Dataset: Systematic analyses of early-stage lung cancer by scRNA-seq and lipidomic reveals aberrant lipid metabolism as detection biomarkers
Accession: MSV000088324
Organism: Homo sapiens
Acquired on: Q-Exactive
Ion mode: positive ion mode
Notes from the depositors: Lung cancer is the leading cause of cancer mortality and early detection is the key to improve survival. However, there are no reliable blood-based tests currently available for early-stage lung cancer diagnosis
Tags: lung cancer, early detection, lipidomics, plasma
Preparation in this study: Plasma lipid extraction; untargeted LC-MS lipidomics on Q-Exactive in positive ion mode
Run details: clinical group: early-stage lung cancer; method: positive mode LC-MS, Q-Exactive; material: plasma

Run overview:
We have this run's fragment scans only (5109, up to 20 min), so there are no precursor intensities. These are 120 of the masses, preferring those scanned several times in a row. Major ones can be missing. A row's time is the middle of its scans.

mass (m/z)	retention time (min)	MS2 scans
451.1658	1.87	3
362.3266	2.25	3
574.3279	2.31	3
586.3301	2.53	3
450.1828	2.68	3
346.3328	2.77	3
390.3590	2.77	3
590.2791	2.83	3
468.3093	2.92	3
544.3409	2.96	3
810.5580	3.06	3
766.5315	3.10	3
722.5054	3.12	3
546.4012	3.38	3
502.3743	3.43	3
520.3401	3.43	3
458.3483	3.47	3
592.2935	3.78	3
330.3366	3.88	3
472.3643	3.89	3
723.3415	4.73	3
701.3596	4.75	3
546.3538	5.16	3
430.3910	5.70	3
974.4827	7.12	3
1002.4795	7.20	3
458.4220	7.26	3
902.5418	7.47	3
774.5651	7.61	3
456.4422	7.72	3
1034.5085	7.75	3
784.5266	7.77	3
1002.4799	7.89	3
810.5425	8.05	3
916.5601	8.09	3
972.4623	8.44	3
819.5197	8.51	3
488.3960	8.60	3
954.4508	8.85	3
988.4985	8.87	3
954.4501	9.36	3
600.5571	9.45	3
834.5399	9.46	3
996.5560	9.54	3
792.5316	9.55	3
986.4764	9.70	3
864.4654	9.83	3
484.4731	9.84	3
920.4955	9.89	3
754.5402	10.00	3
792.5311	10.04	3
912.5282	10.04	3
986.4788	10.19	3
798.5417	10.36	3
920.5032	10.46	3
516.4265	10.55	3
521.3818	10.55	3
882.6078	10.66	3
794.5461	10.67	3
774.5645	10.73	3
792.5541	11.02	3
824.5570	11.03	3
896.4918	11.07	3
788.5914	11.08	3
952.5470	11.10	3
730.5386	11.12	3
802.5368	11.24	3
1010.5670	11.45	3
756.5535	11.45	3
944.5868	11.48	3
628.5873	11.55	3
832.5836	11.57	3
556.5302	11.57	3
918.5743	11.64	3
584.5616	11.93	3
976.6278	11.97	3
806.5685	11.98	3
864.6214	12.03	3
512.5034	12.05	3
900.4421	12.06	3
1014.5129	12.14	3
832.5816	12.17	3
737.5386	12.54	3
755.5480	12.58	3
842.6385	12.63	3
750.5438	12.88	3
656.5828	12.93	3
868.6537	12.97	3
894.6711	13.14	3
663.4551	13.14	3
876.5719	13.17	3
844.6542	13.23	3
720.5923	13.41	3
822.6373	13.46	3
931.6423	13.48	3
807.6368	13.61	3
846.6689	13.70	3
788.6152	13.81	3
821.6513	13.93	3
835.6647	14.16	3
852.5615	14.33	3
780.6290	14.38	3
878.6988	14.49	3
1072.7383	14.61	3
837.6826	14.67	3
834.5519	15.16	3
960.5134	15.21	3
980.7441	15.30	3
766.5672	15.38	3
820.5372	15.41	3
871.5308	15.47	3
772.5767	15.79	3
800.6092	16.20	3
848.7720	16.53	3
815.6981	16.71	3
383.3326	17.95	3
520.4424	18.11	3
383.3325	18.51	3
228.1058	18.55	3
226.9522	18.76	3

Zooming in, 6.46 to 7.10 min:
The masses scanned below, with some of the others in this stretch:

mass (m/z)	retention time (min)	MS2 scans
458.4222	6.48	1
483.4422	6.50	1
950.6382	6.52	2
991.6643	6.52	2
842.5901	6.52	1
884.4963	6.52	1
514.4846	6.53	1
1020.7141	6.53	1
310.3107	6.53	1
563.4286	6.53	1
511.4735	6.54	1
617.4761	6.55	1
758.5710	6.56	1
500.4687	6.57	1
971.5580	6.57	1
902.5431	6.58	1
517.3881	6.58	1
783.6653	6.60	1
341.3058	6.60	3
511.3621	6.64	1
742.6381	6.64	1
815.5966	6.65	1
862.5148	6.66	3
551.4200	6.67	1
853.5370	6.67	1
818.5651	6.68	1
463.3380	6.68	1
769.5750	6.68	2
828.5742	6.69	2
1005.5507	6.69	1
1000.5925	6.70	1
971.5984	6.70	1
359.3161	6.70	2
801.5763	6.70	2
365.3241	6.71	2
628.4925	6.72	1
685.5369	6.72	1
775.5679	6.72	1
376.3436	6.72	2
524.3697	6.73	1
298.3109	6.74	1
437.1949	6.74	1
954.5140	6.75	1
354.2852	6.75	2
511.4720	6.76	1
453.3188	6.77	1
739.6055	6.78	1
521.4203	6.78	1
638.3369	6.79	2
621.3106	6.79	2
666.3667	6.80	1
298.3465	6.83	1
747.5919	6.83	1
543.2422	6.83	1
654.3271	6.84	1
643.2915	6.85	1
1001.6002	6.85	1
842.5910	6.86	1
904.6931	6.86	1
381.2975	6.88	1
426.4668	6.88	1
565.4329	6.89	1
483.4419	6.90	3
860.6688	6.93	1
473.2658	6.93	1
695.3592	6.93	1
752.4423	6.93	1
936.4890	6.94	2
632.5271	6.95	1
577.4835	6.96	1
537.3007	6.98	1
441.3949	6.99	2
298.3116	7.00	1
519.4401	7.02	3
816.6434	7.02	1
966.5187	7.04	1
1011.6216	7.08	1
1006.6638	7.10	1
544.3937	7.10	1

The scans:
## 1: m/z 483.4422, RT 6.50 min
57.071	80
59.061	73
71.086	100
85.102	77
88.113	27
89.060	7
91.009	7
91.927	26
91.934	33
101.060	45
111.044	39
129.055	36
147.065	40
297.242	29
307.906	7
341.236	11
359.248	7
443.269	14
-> Likely formula C30H58O4 ([M+H]+, ion C30H59O4+). Confidence 0.96. Likely class: Fatty Acyls.
Ranked candidates for C30H58O4 [M+H]+: bis(10-methylundecyl) hexanedioate, CC(C)CCCCCCCCCOC(=O)CCCCC(=O)OCCCCCCCCCC(C)C, p=0.17; didodecyl hexanedioate, CCCCCCCCCCCCOC(=O)CCCCC(=O)OCCCCCCCCCCCC, p=0.15; bis(2-ethyldecyl) hexanedioate, CCCCCCCCC(CC)COC(=O)CCCCC(=O)OCC(CC)CCCCCCCC, p=0.05; bis(2-butyloctyl) hexanedioate, CCCCCCC(CCCC)COC(=O)CCCCC(=O)OCC(CCCC)CCCCCC, p=0.04; other, p=0.59
Peaks: m/z 57.071 C4H9+; m/z 71.086 C5H11+; m/z 85.102 C6H13+; m/z 101.060 C5H9O2+; m/z 111.044 C6H7O2+; m/z 129.055 C6H9O3+; m/z 147.065 C6H11O4+; m/z 297.242 C18H33O3+

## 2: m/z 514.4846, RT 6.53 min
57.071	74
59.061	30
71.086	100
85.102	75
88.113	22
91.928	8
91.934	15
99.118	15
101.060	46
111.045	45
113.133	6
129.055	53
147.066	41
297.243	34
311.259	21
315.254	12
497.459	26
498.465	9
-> Ion formula C31H64NO4+; adduct and structure open. Confidence 1.00. Likely class: Fatty Acyls.
Peaks: m/z 57.071 C4H9+; m/z 71.086 C5H11+; m/z 85.102 C6H13+; m/z 99.118 C7H15+; m/z 101.060 C5H9O2+; m/z 111.045 C6H7O2+; m/z 113.133 C8H17+; m/z 129.055 C6H9O3+; m/z 147.066 C6H11O4+; m/z 315.254 C18H35O4+; m/z 497.459 C31H61O4+

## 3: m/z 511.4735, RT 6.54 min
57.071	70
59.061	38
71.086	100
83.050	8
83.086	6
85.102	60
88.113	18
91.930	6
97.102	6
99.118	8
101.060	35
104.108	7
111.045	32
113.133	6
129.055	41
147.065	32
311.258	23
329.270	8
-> Ion formula C32H63O4+; adduct and structure open. Confidence 0.99.
Peaks: m/z 57.071 C4H9+; m/z 71.086 C5H11+; m/z 83.050 C5H7O+; m/z 83.086 C6H11+; m/z 85.102 C6H13+; m/z 97.102 C7H13+; m/z 99.118 C7H15+; m/z 101.060 C5H9O2+; m/z 111.045 C6H7O2+; m/z 113.133 C8H17+; m/z 129.055 C6H9O3+; m/z 147.065 C6H11O4+; m/z 311.258 C19H35O3+; m/z 329.270 C19H37O4+

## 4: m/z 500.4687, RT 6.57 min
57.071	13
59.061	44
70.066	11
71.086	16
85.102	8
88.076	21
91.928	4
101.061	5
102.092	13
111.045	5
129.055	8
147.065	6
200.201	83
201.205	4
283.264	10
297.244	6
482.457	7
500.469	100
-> Ion formula probably C30H62NO4+. Confidence 0.72. Likely class: Fatty Acyls.
Peaks: m/z 57.071 C4H9+; m/z 71.086 C5H11+; m/z 85.102 C6H13+; m/z 101.061 C5H9O2+; m/z 111.045 C6H7O2+; m/z 129.055 C6H9O3+; m/z 147.065 C6H11O4+; m/z 200.201 C12H26NO+; m/z 283.264 C18H35O2+; m/z 482.457 C30H60NO3+; m/z 500.469 precursor

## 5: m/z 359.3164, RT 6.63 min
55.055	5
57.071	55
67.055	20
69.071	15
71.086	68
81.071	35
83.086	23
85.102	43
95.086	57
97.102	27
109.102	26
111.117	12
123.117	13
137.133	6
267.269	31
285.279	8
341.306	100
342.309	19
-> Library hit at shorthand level: MG 18:0 | C21H42O4 | [M+H]+. Branching and the place of the chain on the backbone are not determined. Belongs to monoacylglycerol.
Peaks: m/z 55.055 C4H7+; m/z 57.071 C4H9+; m/z 67.055 C5H7+; m/z 69.071 C5H9+; m/z 71.086 C5H11+; m/z 81.071 C6H9+; m/z 83.086 C6H11+; m/z 85.102 C6H13+; m/z 95.086 C7H11+; m/z 97.102 C7H13+; m/z 109.102 C8H13+; m/z 111.117 C8H15+; m/z 123.117 C9H15+; m/z 137.133 C10H17+; m/z 267.269 C18H35O+; m/z 285.279 C18H37O2+; m/z 341.306 C21H41O3+

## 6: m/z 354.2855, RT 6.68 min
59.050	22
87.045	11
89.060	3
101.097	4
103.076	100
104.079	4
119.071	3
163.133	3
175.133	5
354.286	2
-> Likely formula C17H36O6 ([M+NH4]+, ion C17H40NO6+). Confidence 0.95.
Ranked candidates for C17H36O6 [M+NH4]+: CCCCOCCOCCOCOCCOCCOCCCC, p=0.42; other, p=0.58
Peaks: m/z 59.050 C3H7O+; m/z 87.045 C4H7O2+; m/z 103.076 C5H11O2+; m/z 175.133 C9H19O3+; m/z 354.286 precursor

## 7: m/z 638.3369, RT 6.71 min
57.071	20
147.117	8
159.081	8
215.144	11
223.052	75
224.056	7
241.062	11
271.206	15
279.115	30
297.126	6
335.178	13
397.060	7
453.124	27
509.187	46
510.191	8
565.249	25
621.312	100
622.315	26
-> Tentatively CC(C)(C)c1ccc(OP2OCC3(CO2)COP(=O)(Oc2ccc(C(C)(C)C)cc2C(C)(C)C)OC3)c(C(C)(C)C)c1 (C33H50O7P2, [M+NH4]+). Confidence 0.55.
Ranked candidates for C33H50O7P2 [M+NH4]+: CC(C)(C)c1ccc(OP2OCC3(CO2)COP(=O)(Oc2ccc(C(C)(C)C)cc2C(C)(C)C)OC3)c(C(C)(C)C)c1, p=0.55; other, p=0.45
Peaks: m/z 57.071 C4H9+; m/z 147.117 C11H15+; m/z 159.081 C11H11O+; m/z 215.144 C15H19O+; m/z 241.062 C11H14O4P+; m/z 271.206 C19H27O+; m/z 297.126 C15H22O4P+; m/z 397.060 C17H19O7P2+; m/z 453.124 C21H27O7P2+; m/z 509.187 C25H35O7P2+; m/z 565.249 C29H43O7P2+; m/z 621.312 C33H51O7P2+

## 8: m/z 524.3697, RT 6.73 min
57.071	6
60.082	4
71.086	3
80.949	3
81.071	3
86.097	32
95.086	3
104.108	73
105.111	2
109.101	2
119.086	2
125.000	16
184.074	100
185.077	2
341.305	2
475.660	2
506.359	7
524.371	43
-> Fragments are those of a lysophosphatidylcholine. Mass fits LPC 18:0, C26H54NO7P, as [M+H]+.
Peaks: m/z 57.071 C4H9+; m/z 86.097 C5H12N+; m/z 104.108 C5H14NO+; m/z 125.000 C2H6O4P+; m/z 184.074 C5H15NO4P+; m/z 524.371 precursor

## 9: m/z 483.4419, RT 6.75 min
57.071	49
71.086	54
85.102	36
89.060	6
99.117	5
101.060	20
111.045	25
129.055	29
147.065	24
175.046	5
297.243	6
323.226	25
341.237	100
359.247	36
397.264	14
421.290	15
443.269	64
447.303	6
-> Likely formula C30H58O4 ([M+H]+, ion C30H59O4+). Much of the strong signal is not assigned to this ion.

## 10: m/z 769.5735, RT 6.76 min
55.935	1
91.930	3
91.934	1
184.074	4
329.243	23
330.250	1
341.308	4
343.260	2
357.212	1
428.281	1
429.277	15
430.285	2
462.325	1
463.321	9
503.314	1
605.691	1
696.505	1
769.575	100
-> Ion formula probably C42H83NaO8P+. This ion alone may not settle the call. Confidence 0.66.
Peaks: m/z 341.308 C21H41O3+; m/z 769.575 precursor

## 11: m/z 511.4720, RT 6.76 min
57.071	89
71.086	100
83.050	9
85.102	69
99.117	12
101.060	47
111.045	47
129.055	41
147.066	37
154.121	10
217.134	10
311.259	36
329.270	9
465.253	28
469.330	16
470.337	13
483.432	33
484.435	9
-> Ion formula C32H63O4+; adduct and structure open. Confidence 0.99. Likely class: Fatty Acyls.
Peaks: m/z 57.071 C4H9+; m/z 71.086 C5H11+; m/z 83.050 C5H7O+; m/z 85.102 C6H13+; m/z 99.117 C7H15+; m/z 101.060 C5H9O2+; m/z 111.045 C6H7O2+; m/z 129.055 C6H9O3+; m/z 147.066 C6H11O4+; m/z 311.259 C19H35O3+; m/z 329.270 C19H37O4+

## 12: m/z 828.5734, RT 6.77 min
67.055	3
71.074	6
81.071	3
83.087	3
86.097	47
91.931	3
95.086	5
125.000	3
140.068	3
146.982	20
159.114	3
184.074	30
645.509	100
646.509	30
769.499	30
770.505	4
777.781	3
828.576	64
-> Tentatively the lipid PC 35:1;O2 (C43H84NO10P, [M+Na]+). Confidence 0.58.
Peaks: m/z 86.097 C5H12N+; m/z 95.086 C7H11+; m/z 146.982 C2H5NaO4P+; m/z 769.499 C40H75NaO10P+; m/z 828.576 precursor

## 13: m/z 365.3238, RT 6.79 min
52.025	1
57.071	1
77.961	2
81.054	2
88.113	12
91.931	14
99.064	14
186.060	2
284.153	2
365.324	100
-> By mass alone: 88.113 C5H14N+, 57.071 C4H9+.

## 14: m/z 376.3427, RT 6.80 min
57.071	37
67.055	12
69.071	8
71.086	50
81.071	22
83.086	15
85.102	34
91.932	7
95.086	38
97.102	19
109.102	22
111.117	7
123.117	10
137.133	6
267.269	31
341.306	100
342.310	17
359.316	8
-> Appears at about the same time as scan 5, and together they fit one molecule, C21H42O4, as [M+H]+ there and [M+NH4]+ here. [M+NH4]+ of C21H42O4. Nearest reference: MG 18:0; the fit is partial. Branching and the place of the chain on the backbone are not determined.
Peaks: m/z 71.086 C5H11+; m/z 81.071 C6H9+; m/z 83.086 C6H11+; m/z 85.102 C6H13+; m/z 95.086 C7H11+; m/z 97.102 C7H13+; m/z 109.102 C8H13+; m/z 111.117 C8H15+; m/z 123.117 C9H15+; m/z 137.133 C10H17+; m/z 267.269 C18H35O+; m/z 341.306 C21H41O3+

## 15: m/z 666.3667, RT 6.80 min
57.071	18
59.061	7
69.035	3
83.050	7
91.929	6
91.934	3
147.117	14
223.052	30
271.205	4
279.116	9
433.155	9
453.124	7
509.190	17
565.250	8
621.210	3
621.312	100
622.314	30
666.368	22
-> Neutral losses: C2H7N to 621.312. By mass alone: 59.061 C2H7N2+, 57.071 C4H9+.

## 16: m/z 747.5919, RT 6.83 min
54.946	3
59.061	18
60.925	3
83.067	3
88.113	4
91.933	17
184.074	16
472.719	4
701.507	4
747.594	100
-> By mass alone: 88.113 C5H14N+, 59.061 C2H7N2+.

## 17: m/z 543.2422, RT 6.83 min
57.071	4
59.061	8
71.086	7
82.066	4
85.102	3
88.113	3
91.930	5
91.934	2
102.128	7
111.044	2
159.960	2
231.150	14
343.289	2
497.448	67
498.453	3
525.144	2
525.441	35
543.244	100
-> By mass alone: 102.128 C6H16N+, 82.066 C5H8N+, 71.086 C5H11+, 59.061 C2H7N2+, 57.071 C4H9+.

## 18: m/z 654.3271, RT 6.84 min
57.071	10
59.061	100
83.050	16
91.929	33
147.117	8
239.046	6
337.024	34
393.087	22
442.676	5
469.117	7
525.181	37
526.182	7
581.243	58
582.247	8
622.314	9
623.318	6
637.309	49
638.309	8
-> Ion formula probably C33H54NO8P2+. A better scan would help confirm this. Confidence 0.67.
Peaks: m/z 57.071 C4H9+; m/z 83.050 C5H7O+; m/z 147.117 C11H15+; m/z 239.046 C4H17O7P2+; m/z 393.087 C15H23O8P2+; m/z 469.117 C21H27O8P2+; m/z 525.181 C25H35O8P2+; m/z 581.243 C29H43O8P2+; m/z 622.314 C32H50NO7P2+; m/z 637.309 C33H51O8P2+; m/z 638.309 C32H50NO8P2+

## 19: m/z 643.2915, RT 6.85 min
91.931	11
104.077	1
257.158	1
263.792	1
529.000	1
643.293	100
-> Comes out with scan 7, and together they fit one molecule, C33H50O7P2, as [M+NH4]+ there and [M+Na]+ here. So this ion is probably C33H50NaO7P2+.

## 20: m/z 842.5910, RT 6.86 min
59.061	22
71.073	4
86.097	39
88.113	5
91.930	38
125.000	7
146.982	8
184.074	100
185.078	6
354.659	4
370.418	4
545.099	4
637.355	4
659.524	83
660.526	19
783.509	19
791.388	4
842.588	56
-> By mass alone: 88.113 C5H14N+, 86.097 C5H12N+, 59.061 C2H7N2+. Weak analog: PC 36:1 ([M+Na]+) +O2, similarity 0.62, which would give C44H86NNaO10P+.

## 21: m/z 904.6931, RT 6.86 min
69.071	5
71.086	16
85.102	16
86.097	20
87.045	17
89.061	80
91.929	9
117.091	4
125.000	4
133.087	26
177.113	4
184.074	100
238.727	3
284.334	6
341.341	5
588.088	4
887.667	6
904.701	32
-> By mass alone: 89.061 C4H9O2+, 87.045 C4H7O2+, 86.097 C5H12N+, 85.102 C6H13+, 71.086 C5H11+. Often a marker: 89.061 (polyethylene glycol unit); isomers are possible.

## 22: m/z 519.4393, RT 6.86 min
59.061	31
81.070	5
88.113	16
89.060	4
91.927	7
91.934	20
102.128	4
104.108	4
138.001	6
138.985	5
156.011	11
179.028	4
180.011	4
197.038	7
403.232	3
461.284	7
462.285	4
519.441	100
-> Ion formula C31H60NaO4+; adduct and structure open. This ion alone may not settle the call.

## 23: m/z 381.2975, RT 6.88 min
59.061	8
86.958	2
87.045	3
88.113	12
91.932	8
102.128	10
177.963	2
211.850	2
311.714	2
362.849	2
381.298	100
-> Ion formula C21H42NaO4+; adduct and structure open. This ion alone may not settle the call.

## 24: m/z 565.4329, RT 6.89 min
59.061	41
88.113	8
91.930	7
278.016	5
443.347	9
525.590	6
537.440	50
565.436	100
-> Neutral losses: CO to 537.440. By mass alone: 88.113 C5H14N+, 59.061 C2H7N2+.

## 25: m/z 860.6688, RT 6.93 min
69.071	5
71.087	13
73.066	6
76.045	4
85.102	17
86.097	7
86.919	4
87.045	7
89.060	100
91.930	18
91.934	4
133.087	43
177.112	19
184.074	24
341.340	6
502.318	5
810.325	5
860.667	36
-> [M+NH4]+ of C44H90O14; a weak lead is CCCCCCCCCCCCCCCCCCOCCOCCOCCOCCOCCOCCOCCOCCOCCOCCOCCOCCOCCO or something close to it. Confidence 0.60.
Peaks: m/z 69.071 C5H9+; m/z 71.087 C5H11+; m/z 73.066 C4H9O+; m/z 85.102 C6H13+; m/z 87.045 C4H7O2+; m/z 89.060 C4H9O2+; m/z 133.087 C6H13O3+; m/z 177.112 C8H17O4+; m/z 860.667 precursor

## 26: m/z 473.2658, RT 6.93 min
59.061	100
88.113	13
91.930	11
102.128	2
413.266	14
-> By mass alone: 88.113 C5H14N+, 59.061 C2H7N2+. Formula candidates: C26H37N2O6+ 0.18.

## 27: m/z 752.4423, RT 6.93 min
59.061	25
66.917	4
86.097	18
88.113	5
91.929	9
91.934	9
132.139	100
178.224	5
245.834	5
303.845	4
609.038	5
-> By mass alone: 132.139 C7H18NO+, 86.097 C5H12N+, 59.061 C2H7N2+. Often a marker: 86.097 (leucine or isoleucine immonium); isomers are possible.

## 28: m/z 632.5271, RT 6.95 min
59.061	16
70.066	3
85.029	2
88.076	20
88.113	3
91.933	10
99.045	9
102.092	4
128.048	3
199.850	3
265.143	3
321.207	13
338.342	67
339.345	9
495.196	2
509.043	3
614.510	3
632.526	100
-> By mass alone: 88.076 C4H10NO+, 59.061 C2H7N2+.

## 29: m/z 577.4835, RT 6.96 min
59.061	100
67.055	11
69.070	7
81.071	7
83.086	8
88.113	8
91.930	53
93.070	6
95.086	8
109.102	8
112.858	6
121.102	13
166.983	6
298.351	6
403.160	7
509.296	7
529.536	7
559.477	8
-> Ion formula C36H65O5+; adduct and structure open. A better scan would help confirm this. Much of the strong signal is not assigned to this ion.

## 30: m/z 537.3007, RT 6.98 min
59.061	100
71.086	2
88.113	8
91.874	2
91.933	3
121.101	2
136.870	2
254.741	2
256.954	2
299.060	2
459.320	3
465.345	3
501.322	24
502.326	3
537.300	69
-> By mass alone: 88.113 C5H14N+, 59.061 C2H7N2+.

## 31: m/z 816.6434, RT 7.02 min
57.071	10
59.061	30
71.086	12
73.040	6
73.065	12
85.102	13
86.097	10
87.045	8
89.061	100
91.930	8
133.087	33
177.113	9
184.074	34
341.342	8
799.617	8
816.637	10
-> By mass alone: 89.061 C4H9O2+, 87.045 C4H7O2+, 86.097 C5H12N+, 85.102 C6H13+, 73.040 C2H5N2O+, 71.086 C5H11+, 59.061 C2H7N2+, 57.071 C4H9+. Often a marker: 89.061 (polyethylene glycol unit); isomers are possible.

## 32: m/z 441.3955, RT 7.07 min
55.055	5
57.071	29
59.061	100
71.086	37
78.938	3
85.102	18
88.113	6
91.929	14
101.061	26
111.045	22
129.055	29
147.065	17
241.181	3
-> Likely formula C27H52O4 ([M+H]+, ion C27H53O4+). Confidence 0.90. Likely class: Fatty Acyls.
Ranked candidates for C27H52O4 [M+H]+: CCCCCCCCCCCCCOC(=O)CCCCC(=O)OCCCCCCCC (in silico), p=0.14; other, p=0.86
Peaks: m/z 55.055 C4H7+; m/z 57.071 C4H9+; m/z 71.086 C5H11+; m/z 85.102 C6H13+; m/z 101.061 C5H9O2+; m/z 111.045 C6H7O2+; m/z 129.055 C6H9O3+; m/z 147.065 C6H11O4+

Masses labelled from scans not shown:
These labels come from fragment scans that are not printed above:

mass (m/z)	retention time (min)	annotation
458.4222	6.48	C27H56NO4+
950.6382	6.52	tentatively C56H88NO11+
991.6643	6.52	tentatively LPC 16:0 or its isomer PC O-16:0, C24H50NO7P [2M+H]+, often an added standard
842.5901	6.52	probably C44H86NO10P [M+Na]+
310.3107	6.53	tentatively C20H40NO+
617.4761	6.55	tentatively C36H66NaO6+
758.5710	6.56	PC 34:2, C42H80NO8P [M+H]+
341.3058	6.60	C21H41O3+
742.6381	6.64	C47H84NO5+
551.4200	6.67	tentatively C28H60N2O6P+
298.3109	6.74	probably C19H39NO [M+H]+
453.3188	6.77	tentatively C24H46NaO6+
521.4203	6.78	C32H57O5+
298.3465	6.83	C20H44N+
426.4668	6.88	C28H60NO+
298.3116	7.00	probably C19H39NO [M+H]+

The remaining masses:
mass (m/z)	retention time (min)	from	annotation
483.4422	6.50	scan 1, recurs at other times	probably C30H58O4 [M+H]+ (perhaps background, or a peak's tail)
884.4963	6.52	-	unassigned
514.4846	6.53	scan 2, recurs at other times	C31H64NO4+ (perhaps background, or a peak's tail)
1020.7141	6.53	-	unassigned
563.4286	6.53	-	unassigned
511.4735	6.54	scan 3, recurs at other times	C32H63O4+ (perhaps background, or a peak's tail)
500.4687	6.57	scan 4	tentatively C30H62NO4+
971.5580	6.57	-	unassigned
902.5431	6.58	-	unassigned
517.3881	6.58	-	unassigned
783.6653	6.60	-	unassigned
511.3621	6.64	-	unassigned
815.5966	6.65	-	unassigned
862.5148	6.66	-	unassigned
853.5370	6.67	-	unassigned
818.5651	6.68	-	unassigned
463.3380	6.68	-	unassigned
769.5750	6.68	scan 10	tentatively C42H83NaO8P+
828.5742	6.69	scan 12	tentatively PC 35:1;O2, C43H84NO10P [M+Na]+
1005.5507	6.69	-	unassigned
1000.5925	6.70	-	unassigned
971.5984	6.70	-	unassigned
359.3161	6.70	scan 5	putatively MG 18:0, C21H42O4 [M+H]+
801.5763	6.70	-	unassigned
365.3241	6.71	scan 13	unassigned
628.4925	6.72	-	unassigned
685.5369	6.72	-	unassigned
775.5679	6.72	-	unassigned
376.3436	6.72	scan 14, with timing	probably [M+NH4]+ of the molecule that gives 359.3161 (putatively MG 18:0)
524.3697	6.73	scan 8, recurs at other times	LPC 18:0, C26H54NO7P [M+H]+ (perhaps background, or a peak's tail)
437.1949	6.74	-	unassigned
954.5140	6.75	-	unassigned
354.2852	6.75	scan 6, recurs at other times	probably C17H36O6 [M+NH4]+ (perhaps background, or a peak's tail)
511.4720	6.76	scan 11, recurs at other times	C32H63O4+ (perhaps background, or a peak's tail)
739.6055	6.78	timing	probably [2M+Na]+ of the molecule that gives 359.3161 (putatively MG 18:0)
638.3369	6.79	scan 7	tentatively CC(C)(C)c1ccc(OP2OCC3(CO2)COP(=O)(Oc2ccc(C(C)(C)C)cc2C(C)(C)C)OC3)c(C(C)(C)C)c1, C33H50O7P2 [M+NH4]+, usually a lab contaminant
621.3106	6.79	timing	probably [M+H]+ of the molecule that gives 638.3369 (C33H50O7P2), usually a lab contaminant
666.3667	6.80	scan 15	unassigned
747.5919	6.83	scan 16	unassigned
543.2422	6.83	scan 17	unassigned
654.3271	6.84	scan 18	tentatively C33H54NO8P2+
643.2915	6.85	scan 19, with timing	probably [M+Na]+ of the molecule that gives 638.3369 (C33H50O7P2), usually a lab contaminant
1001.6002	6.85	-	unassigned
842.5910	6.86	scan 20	unassigned
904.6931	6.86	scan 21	unassigned
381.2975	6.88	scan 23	probably C21H42NaO4+
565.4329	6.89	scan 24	unassigned
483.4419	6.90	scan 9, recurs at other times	probably C30H58O4 [M+H]+ (the spectrum may be mixed) (perhaps background, or a peak's tail)
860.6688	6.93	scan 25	tentatively CCCCCCCCCCCCCCCCCCOCCOCCOCCOCCOCCOCCOCCOCCOCCOCCOCCOCCOCCO or an isomer, C44H90O14 [M+NH4]+, usually a lab contaminant
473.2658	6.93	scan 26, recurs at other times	unassigned (perhaps background, or a peak's tail)
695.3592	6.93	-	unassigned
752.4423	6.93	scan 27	unassigned
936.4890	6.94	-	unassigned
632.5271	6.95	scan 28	unassigned
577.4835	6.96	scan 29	probably C36H65O5+ (the spectrum may be mixed)
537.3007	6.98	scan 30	unassigned
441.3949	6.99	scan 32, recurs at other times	probably C27H52O4 [M+H]+ (perhaps background, or a peak's tail)
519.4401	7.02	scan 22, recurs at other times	probably C31H60NaO4+ (perhaps background, or a peak's tail)
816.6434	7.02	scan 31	unassigned
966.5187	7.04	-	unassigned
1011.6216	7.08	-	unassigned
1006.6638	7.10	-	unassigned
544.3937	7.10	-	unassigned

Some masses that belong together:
- At 6.70 min, 3 masses probably come from one molecule, putatively MG 18:0 (C21H42O4): 359.3161 [M+H]+, 376.3436 [M+NH4]+ and 739.6055 [2M+Na]+.
- At 6.79 min, 3 masses probably come from one molecule, tentatively CC(C)(C)c1ccc(OP2OCC3(CO2)COP(=O)(Oc2ccc(C(C)(C)C)cc2C(C)(C)C)OC3)c(C(C)(C)C)c1 (C33H50O7P2), usually a lab contaminant: 638.3369 [M+NH4]+, 621.3106 [M+H]+ and 643.2915 [M+Na]+.